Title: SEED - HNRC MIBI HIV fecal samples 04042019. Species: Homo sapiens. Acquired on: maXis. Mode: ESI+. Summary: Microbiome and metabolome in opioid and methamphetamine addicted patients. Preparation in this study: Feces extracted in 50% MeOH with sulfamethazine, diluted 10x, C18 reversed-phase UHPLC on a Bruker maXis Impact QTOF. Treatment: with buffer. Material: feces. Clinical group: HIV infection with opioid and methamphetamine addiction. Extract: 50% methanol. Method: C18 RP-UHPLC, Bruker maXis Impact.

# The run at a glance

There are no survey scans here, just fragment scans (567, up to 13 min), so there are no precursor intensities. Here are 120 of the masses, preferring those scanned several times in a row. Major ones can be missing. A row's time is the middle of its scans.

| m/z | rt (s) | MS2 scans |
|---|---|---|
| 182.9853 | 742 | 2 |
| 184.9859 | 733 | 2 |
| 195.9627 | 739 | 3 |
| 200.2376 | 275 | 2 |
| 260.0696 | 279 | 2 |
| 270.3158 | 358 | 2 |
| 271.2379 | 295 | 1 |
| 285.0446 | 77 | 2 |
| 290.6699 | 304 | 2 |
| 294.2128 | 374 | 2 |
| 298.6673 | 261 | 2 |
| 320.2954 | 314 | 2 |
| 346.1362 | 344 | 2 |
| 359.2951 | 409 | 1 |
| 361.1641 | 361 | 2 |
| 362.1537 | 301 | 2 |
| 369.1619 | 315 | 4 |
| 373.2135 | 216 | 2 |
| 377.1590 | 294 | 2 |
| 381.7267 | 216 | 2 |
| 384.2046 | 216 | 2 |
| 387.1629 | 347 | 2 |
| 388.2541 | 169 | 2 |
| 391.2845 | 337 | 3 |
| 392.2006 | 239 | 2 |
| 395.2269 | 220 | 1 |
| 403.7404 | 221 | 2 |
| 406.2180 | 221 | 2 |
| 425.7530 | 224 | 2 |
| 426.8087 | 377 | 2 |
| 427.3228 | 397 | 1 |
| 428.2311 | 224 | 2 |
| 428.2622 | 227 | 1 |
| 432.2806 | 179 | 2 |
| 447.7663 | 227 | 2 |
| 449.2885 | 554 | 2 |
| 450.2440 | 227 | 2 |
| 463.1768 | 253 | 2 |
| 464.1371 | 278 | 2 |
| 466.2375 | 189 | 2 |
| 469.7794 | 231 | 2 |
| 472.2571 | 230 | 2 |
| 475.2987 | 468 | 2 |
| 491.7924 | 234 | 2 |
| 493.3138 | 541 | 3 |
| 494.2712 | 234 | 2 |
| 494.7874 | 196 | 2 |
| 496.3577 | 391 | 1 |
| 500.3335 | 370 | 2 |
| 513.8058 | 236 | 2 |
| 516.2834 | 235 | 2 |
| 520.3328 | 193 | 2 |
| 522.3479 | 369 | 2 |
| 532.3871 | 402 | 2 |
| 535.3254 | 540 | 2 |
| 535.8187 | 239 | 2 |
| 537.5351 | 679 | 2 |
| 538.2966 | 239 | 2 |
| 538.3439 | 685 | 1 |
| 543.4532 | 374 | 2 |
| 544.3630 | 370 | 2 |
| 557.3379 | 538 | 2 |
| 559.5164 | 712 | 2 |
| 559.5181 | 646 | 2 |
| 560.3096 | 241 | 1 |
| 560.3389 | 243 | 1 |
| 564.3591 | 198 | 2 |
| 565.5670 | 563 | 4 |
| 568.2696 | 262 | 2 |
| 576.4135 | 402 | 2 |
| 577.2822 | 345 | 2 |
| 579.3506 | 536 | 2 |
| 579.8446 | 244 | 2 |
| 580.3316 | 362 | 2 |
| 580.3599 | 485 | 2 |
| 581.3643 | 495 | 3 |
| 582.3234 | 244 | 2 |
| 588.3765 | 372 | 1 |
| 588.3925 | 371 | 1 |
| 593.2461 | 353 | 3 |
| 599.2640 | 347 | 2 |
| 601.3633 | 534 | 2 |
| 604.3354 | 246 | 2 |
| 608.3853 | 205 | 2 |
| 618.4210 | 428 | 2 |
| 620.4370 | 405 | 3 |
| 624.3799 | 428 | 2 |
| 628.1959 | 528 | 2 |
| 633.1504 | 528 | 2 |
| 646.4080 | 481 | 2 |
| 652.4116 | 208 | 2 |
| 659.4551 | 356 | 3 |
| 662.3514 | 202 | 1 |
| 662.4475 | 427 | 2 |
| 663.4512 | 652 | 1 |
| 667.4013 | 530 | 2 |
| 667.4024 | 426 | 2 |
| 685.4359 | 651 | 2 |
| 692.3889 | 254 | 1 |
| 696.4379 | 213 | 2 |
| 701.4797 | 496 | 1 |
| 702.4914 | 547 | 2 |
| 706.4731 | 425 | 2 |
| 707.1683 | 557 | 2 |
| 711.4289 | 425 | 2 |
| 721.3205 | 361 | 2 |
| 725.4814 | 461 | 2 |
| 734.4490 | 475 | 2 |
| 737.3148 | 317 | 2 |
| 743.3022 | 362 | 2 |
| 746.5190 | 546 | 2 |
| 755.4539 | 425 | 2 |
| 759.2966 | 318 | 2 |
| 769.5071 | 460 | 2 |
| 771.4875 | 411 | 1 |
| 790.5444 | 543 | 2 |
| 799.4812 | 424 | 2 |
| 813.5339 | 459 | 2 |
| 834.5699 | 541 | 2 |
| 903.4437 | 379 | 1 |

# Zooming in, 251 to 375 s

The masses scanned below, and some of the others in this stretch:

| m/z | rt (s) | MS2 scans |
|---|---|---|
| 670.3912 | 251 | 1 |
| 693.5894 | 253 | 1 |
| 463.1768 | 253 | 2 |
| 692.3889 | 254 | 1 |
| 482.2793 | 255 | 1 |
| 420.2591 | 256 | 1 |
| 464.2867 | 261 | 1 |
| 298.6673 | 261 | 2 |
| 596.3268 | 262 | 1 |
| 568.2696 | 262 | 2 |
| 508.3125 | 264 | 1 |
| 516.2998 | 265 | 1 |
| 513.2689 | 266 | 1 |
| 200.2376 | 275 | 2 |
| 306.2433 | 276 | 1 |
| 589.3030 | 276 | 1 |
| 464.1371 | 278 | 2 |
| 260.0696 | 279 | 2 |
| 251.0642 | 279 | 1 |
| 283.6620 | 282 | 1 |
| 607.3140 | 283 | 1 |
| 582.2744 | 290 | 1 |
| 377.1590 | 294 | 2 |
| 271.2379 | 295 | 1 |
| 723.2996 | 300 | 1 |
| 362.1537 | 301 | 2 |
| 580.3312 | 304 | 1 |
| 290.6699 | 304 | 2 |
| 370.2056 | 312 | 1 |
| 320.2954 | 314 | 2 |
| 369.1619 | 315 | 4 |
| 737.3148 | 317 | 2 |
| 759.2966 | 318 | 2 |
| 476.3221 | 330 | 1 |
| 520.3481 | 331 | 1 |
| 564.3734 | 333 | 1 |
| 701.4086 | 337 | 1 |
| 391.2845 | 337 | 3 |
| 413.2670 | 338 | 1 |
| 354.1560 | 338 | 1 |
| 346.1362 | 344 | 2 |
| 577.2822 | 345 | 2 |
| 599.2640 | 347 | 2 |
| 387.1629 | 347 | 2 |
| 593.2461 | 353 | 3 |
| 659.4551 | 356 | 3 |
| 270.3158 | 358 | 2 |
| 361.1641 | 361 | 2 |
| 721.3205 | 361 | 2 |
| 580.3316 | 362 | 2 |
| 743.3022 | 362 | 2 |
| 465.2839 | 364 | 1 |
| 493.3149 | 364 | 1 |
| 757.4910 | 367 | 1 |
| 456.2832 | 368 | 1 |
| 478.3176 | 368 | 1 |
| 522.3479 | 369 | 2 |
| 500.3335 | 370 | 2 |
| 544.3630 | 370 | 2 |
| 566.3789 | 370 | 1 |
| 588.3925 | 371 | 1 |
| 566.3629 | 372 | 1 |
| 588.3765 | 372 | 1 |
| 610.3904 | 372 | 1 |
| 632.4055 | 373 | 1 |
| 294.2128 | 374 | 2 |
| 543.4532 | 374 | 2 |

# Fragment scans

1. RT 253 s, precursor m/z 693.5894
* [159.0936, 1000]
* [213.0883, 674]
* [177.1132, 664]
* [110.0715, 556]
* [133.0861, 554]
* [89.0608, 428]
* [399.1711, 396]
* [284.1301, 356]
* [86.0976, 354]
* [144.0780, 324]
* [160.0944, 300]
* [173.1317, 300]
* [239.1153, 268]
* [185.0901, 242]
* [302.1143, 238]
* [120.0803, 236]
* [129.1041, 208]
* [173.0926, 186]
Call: Small ions: 173.1317 C13H17+, 133.0861 C6H13O3+, 120.0803 C8H10N+.

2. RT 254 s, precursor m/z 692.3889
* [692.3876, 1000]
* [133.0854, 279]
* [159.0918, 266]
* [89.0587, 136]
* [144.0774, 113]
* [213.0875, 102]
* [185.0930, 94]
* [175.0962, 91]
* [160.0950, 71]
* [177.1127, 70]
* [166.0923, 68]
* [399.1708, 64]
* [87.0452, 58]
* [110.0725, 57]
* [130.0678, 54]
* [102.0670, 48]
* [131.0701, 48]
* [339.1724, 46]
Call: Small ions: 159.0918 C10H11N2+, 131.0701 C6H11O3+.

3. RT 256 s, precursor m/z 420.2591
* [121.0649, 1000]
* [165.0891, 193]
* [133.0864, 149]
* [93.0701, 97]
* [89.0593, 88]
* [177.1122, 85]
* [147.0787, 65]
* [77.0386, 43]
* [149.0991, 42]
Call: Likely OCCOCCOCCOCCOCCOCCOCCOc1ccccc1 (C20H34O8, [M+NH4]+). Estimated probability 0.77. Class: Phenol ethers.
Structure candidates for C20H34O8 [M+NH4]+, most likely first:
  OCCOCCOCCOCCOCCOCCOCCOc1ccccc1, p=77%
  something else, p=23%
Annotated peaks:
  77.0386 = C6H5+ phenyl
  89.0593 = C4H9O2+ from *CCOCCO
  93.0701 = C7H9+
  121.0649 = C8H9O+ from *CCOc1ccccc1
  133.0864 = C6H13O3+ from *CCOCCOCCO
  177.1122 = C8H17O4+ from *CCOCCOCCOCCO

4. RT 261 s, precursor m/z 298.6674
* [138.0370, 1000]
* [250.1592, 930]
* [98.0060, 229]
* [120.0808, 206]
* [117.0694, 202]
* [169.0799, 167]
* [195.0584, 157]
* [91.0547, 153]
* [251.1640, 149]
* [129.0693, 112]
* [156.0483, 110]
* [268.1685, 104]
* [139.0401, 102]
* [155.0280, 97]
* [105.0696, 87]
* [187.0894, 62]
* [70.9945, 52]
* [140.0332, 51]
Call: Small ions: 91.0547 C7H7+.

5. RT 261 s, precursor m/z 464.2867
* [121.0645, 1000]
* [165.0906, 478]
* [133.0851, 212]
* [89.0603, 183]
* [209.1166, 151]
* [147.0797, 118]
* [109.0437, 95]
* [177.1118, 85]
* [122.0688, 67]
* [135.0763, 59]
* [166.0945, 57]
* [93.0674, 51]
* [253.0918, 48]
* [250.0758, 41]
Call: [M+NH4]+ of C22H38O9; best candidate, uncertain: OCCOCCOCCOCCOCCOCCOCCOCCOc1ccccc1. Estimated probability 0.65. Class: Phenol ethers.
Structure candidates for C22H38O9 [M+NH4]+, most likely first:
  OCCOCCOCCOCCOCCOCCOCCOCCOc1ccccc1, p=65%
  something else, p=35%
Annotated peaks:
  89.0603 = C4H9O2+
  121.0645 = C8H9O+
  133.0851 = C6H13O3+
  147.0797 = C10H11O+
  165.0906 = C10H13O2+
  177.1118 = C8H17O4+
  209.1166 = C12H17O3+
  253.0918 = C9H17O8+

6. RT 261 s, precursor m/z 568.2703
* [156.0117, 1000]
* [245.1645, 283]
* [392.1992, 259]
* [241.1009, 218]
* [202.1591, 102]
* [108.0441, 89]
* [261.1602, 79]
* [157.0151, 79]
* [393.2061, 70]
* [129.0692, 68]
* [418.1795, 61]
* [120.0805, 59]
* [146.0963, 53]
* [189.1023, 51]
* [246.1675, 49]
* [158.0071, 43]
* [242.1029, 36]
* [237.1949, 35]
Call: C27H42N3O8S+; most likely C27H41N3O8S as [M+H]+. No structure assigned. Estimated probability 0.70. Class: Benzene and substituted derivatives.
Annotated peaks:
  108.0441 = C6H6NO+
  120.0805 = C8H10N+
  129.0692 = C10H9+
  146.0963 = C10H12N+
  156.0117 = C6H6NO2S+
  189.1023 = C11H13N2O+
  202.1591 = C14H20N+
  245.1645 = C15H21N2O+
  261.1602 = C15H21N2O2+
  392.1992 = C20H30N3O3S+
  418.1795 = C21H28N3O4S+

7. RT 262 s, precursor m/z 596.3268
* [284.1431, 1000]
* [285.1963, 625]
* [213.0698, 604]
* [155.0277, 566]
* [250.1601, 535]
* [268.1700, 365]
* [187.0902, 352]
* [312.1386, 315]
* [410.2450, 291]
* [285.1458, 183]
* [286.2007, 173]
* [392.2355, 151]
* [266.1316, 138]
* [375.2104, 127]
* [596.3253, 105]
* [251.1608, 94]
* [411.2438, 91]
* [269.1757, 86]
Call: C32H46N5O4S+; most likely C32H45N5O4S as [M+H]+. No structure assigned. Estimated probability 0.96. Class: Carboxylic acids and derivatives.
Structure candidates for C32H45N5O4S [M+H]+, most likely first:
  CC(C)C(NC(=O)N(C)Cc1csc(C(C)(C)O)n1)C(=O)NC(Cc1ccccc1)CC(O)C(N)Cc1ccccc1, p=55%
  CC(C)C1=NC(CN(C)C(=O)NC(C(=O)NC(Cc2ccccc2)CC(O)C(N)Cc2ccccc2)C(C)C)=CS1=O, p=4%
  CC(C)c1scc(CN(C)C(=O)NC(C(=O)NC(Cc2ccccc2)CC(O)C(N)Cc2ccccc2)C(C)C)[n+]1[O-], p=3%
  something else, p=38%
Annotated peaks:
  155.0277 = C6H7N2OS+
  187.0902 = C8H15N2OS+
  266.1316 = C13H20N3OS+
  268.1700 = C18H22NO+
  285.1963 = C18H25N2O+
  596.3253 = precursor

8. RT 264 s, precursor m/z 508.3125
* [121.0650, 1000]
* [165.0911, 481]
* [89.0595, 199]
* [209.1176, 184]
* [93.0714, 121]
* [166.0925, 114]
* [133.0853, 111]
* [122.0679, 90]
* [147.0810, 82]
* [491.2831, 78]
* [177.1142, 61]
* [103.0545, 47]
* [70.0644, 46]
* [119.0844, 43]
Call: Likely OCCOCCOCCOCCOCCOCCOCCOCCOCCOc1ccccc1 (C24H42O10, [M+NH4]+). Estimated probability 0.75. Class: Phenol ethers.
Structure candidates for C24H42O10 [M+NH4]+, most likely first:
  OCCOCCOCCOCCOCCOCCOCCOCCOCCOc1ccccc1, p=75%
  something else, p=25%
Annotated peaks:
  89.0595 = C4H9O2+ from *CCOCCO
  103.0545 = C8H7+
  121.0650 = C8H9O+ from *CCOc1ccccc1
  133.0853 = C6H13O3+ from *CCOCCOCCO
  147.0810 = C10H11O+
  165.0911 = C10H13O2+ from *CCOCCOc1ccccc1
  209.1176 = C12H17O3+ from *CCOCCOCCOc1ccccc1
  491.2831 = C24H43O10+ (loss of NH3)

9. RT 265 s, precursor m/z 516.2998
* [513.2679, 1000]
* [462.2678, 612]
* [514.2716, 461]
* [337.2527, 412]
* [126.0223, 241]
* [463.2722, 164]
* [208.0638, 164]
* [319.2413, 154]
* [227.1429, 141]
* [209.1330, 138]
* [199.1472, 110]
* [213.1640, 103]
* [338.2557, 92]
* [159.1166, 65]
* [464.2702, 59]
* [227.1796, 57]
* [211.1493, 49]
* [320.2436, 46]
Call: The ion is C26H46NO7S+. Estimated probability 1.00. Class: Steroids and steroid derivatives.
Annotated peaks:
  126.0223 = C2H8NO3S+
  159.1166 = C12H15+
  199.1472 = C15H19+
  208.0638 = C7H14NO4S+
  209.1330 = C16H17+
  213.1640 = C16H21+
  227.1429 = C16H19O+
  227.1796 = C17H23+
  319.2413 = C24H31+
  337.2527 = C24H33O+
  462.2678 = C26H40NO4S+ (loss of 3 H2O)

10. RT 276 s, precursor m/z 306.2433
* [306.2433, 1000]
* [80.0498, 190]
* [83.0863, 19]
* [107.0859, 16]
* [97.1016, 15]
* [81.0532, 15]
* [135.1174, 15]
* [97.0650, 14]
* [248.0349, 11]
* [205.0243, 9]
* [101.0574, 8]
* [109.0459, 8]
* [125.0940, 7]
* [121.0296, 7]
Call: The ion is C19H32NO2+. Estimated probability 1.00.
Annotated peaks:
  80.0498 = C5H6N+
  83.0863 = C6H11+
  97.0650 = C6H9O+
  97.1016 = C7H13+
  107.0859 = C8H11+
  135.1174 = C10H15+
  306.2433 = precursor

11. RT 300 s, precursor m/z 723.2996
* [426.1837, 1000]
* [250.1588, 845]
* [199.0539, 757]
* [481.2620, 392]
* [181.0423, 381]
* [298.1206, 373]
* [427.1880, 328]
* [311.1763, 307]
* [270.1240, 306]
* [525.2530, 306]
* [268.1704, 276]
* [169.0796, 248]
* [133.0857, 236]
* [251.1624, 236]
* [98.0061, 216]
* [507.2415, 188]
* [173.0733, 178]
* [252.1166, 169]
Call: C36H47N6O6S2+; most likely C36H46N6O6S2 as [M+H]+. No structure assigned. Estimated probability 0.96. Class: Carboxylic acids and derivatives.
Structure candidates for C36H46N6O6S2 [M+H]+, most likely first:
  CC(C)c1nc(CN(O)C(=O)NC(C(=O)NC(Cc2ccccc2)CC(O)C(Cc2ccccc2)NC(=O)OCc2cncs2)C(C)C)cs1, p=22%
  CC(C)C(NC(=O)NCc1csc(C(C)(C)O)n1)C(=O)NC(Cc1ccccc1)CC(O)C(Cc1ccccc1)NC(=O)OCc1cncs1 (in silico), p=14%
  something else, p=64%
Annotated peaks:
  98.0061 = C4H4NS+
  169.0796 = C8H13N2S+
  173.0733 = C7H13N2OS+
  181.0423 = C8H9N2OS+
  252.1166 = C12H18N3OS+
  268.1704 = C18H22NO+
  311.1763 = C19H23N2O2+

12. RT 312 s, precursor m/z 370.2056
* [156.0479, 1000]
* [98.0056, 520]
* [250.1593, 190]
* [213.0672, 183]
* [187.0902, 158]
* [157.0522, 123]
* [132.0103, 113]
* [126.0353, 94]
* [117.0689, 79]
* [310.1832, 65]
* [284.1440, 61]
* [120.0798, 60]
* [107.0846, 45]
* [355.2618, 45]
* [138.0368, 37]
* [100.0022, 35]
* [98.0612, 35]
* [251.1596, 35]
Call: C19H32NO4S+; most likely C19H31NO4S as [M+H]+. No structure assigned. This scan alone may not settle the call. Estimated probability 0.75.
Annotated peaks:
  98.0056 = C4H4NS+
  107.0846 = C8H11+
  117.0689 = C9H9+
  120.0798 = C8H10N+
  132.0103 = C4H6NO2S+
  156.0479 = C7H10NOS+
  250.1593 = C18H20N+
  310.1832 = C17H28NO2S+ (loss of C2H4O2)

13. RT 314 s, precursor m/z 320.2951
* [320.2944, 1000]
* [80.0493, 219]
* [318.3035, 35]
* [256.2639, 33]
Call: C21H38NO+; most likely C21H37NO as [M+H]+. No structure assigned. Estimated probability 0.71. Class: Pyridines and derivatives.
Annotated peaks:
  80.0493 = C5H6N+
  256.2639 = C16H34NO+ (loss of C5H4)
  320.2944 = precursor

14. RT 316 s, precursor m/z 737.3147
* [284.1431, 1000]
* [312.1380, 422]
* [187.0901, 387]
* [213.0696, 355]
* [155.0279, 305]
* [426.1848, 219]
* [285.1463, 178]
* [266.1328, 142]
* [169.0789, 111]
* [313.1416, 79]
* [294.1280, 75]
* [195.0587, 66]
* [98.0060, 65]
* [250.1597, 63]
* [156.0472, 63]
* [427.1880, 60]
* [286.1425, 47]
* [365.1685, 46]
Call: [M+H]+ of C37H48N6O6S2; best candidate, uncertain: Hydroxy Ritonavir, CC(C)C(NC(=O)N(C)Cc1csc(C(C)(C)O)n1)C(=O)NC(Cc1ccccc1)CC(O)C(Cc1ccccc1)NC(=O)OCc1cncs1. Estimated probability 0.67. Class: Carboxylic acids and derivatives.
Structure candidates for C37H48N6O6S2 [M+H]+, most likely first:
  Hydroxy Ritonavir, CC(C)C(NC(=O)N(C)Cc1csc(C(C)(C)O)n1)C(=O)NC(Cc1ccccc1)CC(O)C(Cc1ccccc1)NC(=O)OCc1cncs1, p=67%
  something else, p=33%
Annotated peaks:
  98.0060 = C4H4NS+
  155.0279 = C6H7N2OS+
  156.0472 = C7H10NOS+
  169.0789 = C8H13N2S+
  187.0901 = C8H15N2OS+
  195.0587 = C9H11N2OS+
  266.1328 = C13H20N3OS+

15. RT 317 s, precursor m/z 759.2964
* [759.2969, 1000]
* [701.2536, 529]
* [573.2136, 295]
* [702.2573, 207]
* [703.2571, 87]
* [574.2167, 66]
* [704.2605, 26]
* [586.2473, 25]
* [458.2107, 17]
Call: Comes out with scan 14, and the two masses fit one molecule, C37H48N6O6S2, as [M+H]+ there and [M+Na]+ here. [M+Na]+ of C37H48N6O6S2; best candidate, uncertain: Hydroxy Ritonavir, CC(C)C(NC(=O)N(C)Cc1csc(C(C)(C)O)n1)C(=O)NC(Cc1ccccc1)CC(O)C(Cc1ccccc1)NC(=O)OCc1cncs1. Estimated probability 0.57. Class: Carboxylic acids and derivatives.
Structure candidates for C37H48N6O6S2 [M+Na]+, most likely first:
  Hydroxy Ritonavir, CC(C)C(NC(=O)N(C)Cc1csc(C(C)(C)O)n1)C(=O)NC(Cc1ccccc1)CC(O)C(Cc1ccccc1)NC(=O)OCc1cncs1, p=57%
  something else, p=43%
Annotated peaks:
  701.2536 = C34H42N6NaO5S2+ (loss of C3H6O)
  759.2969 = precursor

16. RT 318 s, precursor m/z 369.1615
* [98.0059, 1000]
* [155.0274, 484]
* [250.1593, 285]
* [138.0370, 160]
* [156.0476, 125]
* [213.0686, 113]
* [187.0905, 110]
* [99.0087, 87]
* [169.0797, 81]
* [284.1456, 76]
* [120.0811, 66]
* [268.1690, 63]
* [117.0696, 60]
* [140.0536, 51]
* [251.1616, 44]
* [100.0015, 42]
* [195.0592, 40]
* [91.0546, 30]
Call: Small ions: 120.0811 C8H10N+, 117.0696 C9H9+.

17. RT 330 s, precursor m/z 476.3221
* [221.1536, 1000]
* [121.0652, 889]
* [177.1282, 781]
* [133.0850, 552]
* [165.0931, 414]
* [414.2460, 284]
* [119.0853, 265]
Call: C24H46NO8+; most likely C24H42O8 as [M+NH4]+. No structure assigned. Estimated probability 0.95.
Annotated peaks:
  119.0853 = C9H11+
  121.0652 = C8H9O+
  133.0850 = C6H13O3+
  177.1282 = C12H17O+
  221.1536 = C14H21O2+

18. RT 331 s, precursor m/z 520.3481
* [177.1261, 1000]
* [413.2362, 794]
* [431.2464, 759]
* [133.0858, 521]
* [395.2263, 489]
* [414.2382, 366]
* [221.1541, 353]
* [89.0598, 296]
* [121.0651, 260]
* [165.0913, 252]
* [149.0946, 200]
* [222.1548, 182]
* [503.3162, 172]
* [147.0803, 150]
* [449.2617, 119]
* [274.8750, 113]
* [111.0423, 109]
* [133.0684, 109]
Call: Tentative composition C26H50NO9+. This scan alone may not settle the call.

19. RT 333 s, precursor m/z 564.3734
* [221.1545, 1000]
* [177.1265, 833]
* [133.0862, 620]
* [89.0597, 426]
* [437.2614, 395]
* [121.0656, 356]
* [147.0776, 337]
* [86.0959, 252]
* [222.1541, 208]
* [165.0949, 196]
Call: The ion is C28H54NO10+. Estimated probability 0.98. Class: Benzene and substituted derivatives.
Annotated peaks:
  89.0597 = C4H9O2+
  121.0656 = C8H9O+
  133.0862 = C6H13O3+
  177.1265 = C12H17O+

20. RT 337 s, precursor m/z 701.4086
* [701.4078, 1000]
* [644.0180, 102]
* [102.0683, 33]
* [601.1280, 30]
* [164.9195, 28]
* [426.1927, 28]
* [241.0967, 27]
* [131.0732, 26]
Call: The ion is C34H62NaO13+. Another ion of the same compound would help confirm this.

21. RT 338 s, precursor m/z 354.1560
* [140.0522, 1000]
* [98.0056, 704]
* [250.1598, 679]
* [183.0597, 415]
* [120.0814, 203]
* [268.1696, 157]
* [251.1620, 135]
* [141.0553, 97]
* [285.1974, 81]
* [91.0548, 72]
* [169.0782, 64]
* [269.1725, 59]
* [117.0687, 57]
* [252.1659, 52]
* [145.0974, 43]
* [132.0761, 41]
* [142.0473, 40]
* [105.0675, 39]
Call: Small ions: 120.0814 C8H10N+, 91.0548 C7H7+.

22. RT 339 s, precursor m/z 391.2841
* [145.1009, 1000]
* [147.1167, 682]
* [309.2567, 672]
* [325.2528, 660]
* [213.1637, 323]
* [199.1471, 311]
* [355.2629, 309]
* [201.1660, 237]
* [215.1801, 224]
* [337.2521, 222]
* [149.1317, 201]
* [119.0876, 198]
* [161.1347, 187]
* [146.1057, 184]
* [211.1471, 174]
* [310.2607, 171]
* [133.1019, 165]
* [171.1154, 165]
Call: C24H38O4, [M+H]+: 12-Ketolithocholic acid or an isomer (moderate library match). CC(CCC(=O)O)C1CCC2C3CCC4CC(O)CCC4(C)C3CC(=O)C12C. (Lipids and lipid-like molecules > Steroids and steroid derivatives).
Annotated peaks:
  133.1019 = C10H13+
  145.1009 = C11H13+
  147.1167 = C11H15+
  149.1317 = C11H17+
  199.1471 = C15H19+
  213.1637 = C16H21+
  215.1801 = C16H23+
  309.2567 = C23H33+
  337.2521 = C24H33O+ (loss of 3 H2O)
  355.2629 = C24H35O2+ (loss of 2 H2O)

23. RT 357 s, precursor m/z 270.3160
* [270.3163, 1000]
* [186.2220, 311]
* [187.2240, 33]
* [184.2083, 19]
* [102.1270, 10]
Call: The ion is C18H40N+. Estimated probability 1.00. Class: Organonitrogen compounds.
Annotated peaks:
  186.2220 = C12H28N+ (loss of C6H12)
  270.3163 = precursor

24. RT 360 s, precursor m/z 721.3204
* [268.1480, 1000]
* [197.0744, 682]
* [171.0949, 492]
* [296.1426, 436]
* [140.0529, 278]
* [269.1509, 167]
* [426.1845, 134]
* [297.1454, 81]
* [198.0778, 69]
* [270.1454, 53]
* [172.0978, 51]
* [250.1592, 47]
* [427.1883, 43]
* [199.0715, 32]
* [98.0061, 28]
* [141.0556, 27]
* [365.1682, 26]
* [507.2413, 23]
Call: Putatively Ritonavir (C37H48N6O5S2, [M+H]+): CN(Cc1csc(C(C)C)n1)C(=O)NC(C(=O)NC(Cc1ccccc1)CC(O)C(Cc1ccccc1)NC(=O)OCc1cncs1)C(C)C No standard was run, so an isomer is possible. Belongs to Organic acids and derivatives > Carboxylic acids and derivatives.
Annotated peaks:
  140.0529 = C7H10NS+ from *Cc1csc(C(C)C)n1
  171.0949 = C8H15N2S+ from *N(C)Cc1csc(C(C)C)n1
  197.0744 = C9H13N2OS+ from *C(=O)N(C)Cc1csc(C(C)C)n1
  268.1480 = C13H22N3OS+ from *C(NC(=O)N(C)Cc1csc(C(C)C)n1)C(C)C
  270.1454 = C12H20N3O4+

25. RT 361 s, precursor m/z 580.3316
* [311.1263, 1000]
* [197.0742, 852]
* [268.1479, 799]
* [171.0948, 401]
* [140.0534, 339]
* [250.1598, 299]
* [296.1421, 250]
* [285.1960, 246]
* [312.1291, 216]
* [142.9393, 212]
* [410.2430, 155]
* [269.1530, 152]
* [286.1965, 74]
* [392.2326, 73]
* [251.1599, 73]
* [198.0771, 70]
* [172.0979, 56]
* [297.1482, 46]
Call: Tentatively CC(C)c1nc(CN(C)C(=O)NC(C(=O)NC(Cc2ccccc2)CC(O)C(N)Cc2ccccc2)C(C)C)cs1 or a related isomer (C32H45N5O3S, [M+H]+). Estimated probability 0.52. Class: Carboxylic acids and derivatives.
Structure candidates for C32H45N5O3S [M+H]+, most likely first:
  CC(C)c1nc(CN(C)C(=O)NC(C(=O)NC(Cc2ccccc2)CC(O)C(N)Cc2ccccc2)C(C)C)cs1, p=45%
  something else, p=55%
Annotated peaks:
  140.0534 = C7H10NS+
  171.0948 = C8H15N2S+
  197.0742 = C9H13N2OS+
  268.1479 = C13H22N3OS+
  285.1960 = C18H25N2O+
  311.1263 = C17H17N3O3+•
  392.2326 = C24H30N3O2+
  410.2430 = C24H32N3O3+

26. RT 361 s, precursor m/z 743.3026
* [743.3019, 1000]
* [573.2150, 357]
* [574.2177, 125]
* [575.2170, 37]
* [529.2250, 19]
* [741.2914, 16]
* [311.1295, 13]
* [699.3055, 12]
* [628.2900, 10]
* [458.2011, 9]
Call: Comes out with scan 24, and together they fit one molecule, C37H48N6O5S2, as [M+H]+ there and [M+Na]+ here. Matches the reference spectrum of Ritonavir. Formula C37H48N6O5S2, ion [M+Na]+, structure N(C(=O)C(NC(=O)N(C)Cc1csc(C(C)C)n1)C(C)C)C(Cc1ccccc1)CC(O)C(Cc1ccccc1)NC(=O)OCc1cncs1. Compound class: Organic acids and derivatives > Carboxylic acids and derivatives.

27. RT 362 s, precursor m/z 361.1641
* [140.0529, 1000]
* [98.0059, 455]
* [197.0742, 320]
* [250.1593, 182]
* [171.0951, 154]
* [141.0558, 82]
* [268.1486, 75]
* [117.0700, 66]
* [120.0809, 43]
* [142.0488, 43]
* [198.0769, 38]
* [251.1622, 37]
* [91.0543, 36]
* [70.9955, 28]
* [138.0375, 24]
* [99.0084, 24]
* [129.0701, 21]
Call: Small ions: 117.0700 C9H9+. Ranked ion formulas (unconfirmed): C12H29N2O8S+ 0.08.

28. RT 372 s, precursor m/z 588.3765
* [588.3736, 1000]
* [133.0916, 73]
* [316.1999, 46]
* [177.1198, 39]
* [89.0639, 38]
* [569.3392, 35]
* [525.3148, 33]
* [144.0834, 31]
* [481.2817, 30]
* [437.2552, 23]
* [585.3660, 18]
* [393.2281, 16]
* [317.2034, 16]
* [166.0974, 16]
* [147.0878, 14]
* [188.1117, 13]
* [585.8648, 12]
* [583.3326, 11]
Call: Small ions: 166.0974 C8H12N3O+.

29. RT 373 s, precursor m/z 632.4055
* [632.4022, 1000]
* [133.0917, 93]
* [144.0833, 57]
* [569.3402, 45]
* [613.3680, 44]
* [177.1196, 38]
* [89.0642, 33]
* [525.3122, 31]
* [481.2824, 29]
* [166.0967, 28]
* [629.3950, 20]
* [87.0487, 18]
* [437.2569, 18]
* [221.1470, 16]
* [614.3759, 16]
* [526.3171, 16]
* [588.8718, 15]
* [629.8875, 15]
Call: Small ions: 166.0967 C8H12N3O+.

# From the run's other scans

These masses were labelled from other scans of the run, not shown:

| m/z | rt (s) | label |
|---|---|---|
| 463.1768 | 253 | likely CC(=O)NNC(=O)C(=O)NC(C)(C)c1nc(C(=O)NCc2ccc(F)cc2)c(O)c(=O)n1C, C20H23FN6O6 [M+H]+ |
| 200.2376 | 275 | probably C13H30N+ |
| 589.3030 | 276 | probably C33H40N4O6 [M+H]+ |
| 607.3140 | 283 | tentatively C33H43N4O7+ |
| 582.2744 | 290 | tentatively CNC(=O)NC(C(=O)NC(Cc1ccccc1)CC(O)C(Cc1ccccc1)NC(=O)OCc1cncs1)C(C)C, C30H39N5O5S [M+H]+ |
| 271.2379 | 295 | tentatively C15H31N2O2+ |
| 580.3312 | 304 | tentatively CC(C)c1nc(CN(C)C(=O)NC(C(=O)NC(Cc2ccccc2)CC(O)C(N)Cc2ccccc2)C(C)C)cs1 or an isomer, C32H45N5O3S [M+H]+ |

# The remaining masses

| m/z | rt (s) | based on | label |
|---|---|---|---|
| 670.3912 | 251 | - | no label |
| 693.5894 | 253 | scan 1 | no label |
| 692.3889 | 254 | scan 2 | no label |
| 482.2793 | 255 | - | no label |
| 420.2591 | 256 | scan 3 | likely OCCOCCOCCOCCOCCOCCOCCOc1ccccc1, C20H34O8 [M+NH4]+, usually a lab contaminant |
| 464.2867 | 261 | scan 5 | tentatively OCCOCCOCCOCCOCCOCCOCCOCCOc1ccccc1, C22H38O9 [M+NH4]+, usually a lab contaminant |
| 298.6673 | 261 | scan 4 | no label |
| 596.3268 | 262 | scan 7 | probably C32H45N5O4S [M+H]+ |
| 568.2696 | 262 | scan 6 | probably C27H41N3O8S [M+H]+ |
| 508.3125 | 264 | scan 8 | likely OCCOCCOCCOCCOCCOCCOCCOCCOCCOc1ccccc1, C24H42O10 [M+NH4]+, usually a lab contaminant |
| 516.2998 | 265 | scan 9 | C26H46NO7S+ |
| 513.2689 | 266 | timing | probably [M+Na]+ of the molecule that gives 508.3125 (likely OCCOCCOCCOCCOCCOCCOCCOCCOCCOc1ccccc1), usually a lab contaminant |
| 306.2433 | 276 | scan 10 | C19H32NO2+ |
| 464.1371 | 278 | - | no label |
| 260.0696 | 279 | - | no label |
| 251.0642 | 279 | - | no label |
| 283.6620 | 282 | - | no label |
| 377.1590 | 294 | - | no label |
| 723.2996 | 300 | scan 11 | probably C36H46N6O6S2 [M+H]+ |
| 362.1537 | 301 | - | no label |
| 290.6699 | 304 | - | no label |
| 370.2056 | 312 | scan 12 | probably C19H31NO4S [M+H]+ |
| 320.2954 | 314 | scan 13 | probably C21H37NO [M+H]+ |
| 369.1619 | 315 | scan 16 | no label |
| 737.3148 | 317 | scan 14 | tentatively Hydroxy Ritonavir, C37H48N6O6S2 [M+H]+ |
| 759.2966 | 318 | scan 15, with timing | probably [M+Na]+ of the molecule that gives 737.3148 (tentatively Hydroxy Ritonavir) |
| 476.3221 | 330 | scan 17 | probably C24H42O8 [M+NH4]+ |
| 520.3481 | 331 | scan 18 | tentatively C26H50NO9+ |
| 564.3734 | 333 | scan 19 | C28H54NO10+ |
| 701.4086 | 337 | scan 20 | probably C34H62NaO13+ |
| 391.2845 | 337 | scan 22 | tentatively 12-Ketolithocholic acid or an isomer, C24H38O4 [M+H]+ |
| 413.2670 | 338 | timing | probably [M+Na]+ of the molecule that gives 391.2845 (tentatively 12-Ketolithocholic acid or an isomer) |
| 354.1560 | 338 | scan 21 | no label |
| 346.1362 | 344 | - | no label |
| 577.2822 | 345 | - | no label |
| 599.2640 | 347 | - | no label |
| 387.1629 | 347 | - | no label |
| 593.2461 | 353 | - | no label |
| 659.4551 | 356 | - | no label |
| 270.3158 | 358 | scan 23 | C18H40N+ |
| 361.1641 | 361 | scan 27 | no label |
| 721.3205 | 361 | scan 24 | putatively Ritonavir, C37H48N6O5S2 [M+H]+ |
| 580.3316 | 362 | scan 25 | tentatively CC(C)c1nc(CN(C)C(=O)NC(C(=O)NC(Cc2ccccc2)CC(O)C(N)Cc2ccccc2)C(C)C)cs1 or an isomer, C32H45N5O3S [M+H]+ |
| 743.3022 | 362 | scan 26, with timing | probably [M+Na]+ of the molecule that gives 721.3205 (putatively Ritonavir) |
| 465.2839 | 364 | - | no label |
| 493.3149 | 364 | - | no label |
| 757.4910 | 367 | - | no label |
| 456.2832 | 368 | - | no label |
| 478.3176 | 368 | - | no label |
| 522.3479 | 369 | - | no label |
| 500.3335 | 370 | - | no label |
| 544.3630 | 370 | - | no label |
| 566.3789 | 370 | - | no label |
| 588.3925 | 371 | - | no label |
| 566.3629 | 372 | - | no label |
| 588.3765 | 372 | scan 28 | no label |
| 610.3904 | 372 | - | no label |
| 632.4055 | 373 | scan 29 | no label |
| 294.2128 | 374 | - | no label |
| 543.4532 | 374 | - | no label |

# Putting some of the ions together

- At 264 s, 2 masses probably come from one molecule, likely OCCOCCOCCOCCOCCOCCOCCOCCOCCOc1ccccc1 (C24H42O10), usually a lab contaminant: 508.3125 [M+NH4]+ and 513.2689 [M+Na]+.
- At 317 s, 2 masses probably come from one molecule, tentatively Hydroxy Ritonavir (C37H48N6O6S2): 737.3148 [M+H]+ and 759.2966 [M+Na]+.
- At 337 s, 2 masses probably come from one molecule, tentatively 12-Ketolithocholic acid or an isomer (C24H38O4): 391.2845 [M+H]+ and 413.2670 [M+Na]+.
- At 361 s, 2 masses probably come from one molecule, putatively Ritonavir (C37H48N6O5S2): 721.3205 [M+H]+ and 743.3022 [M+Na]+.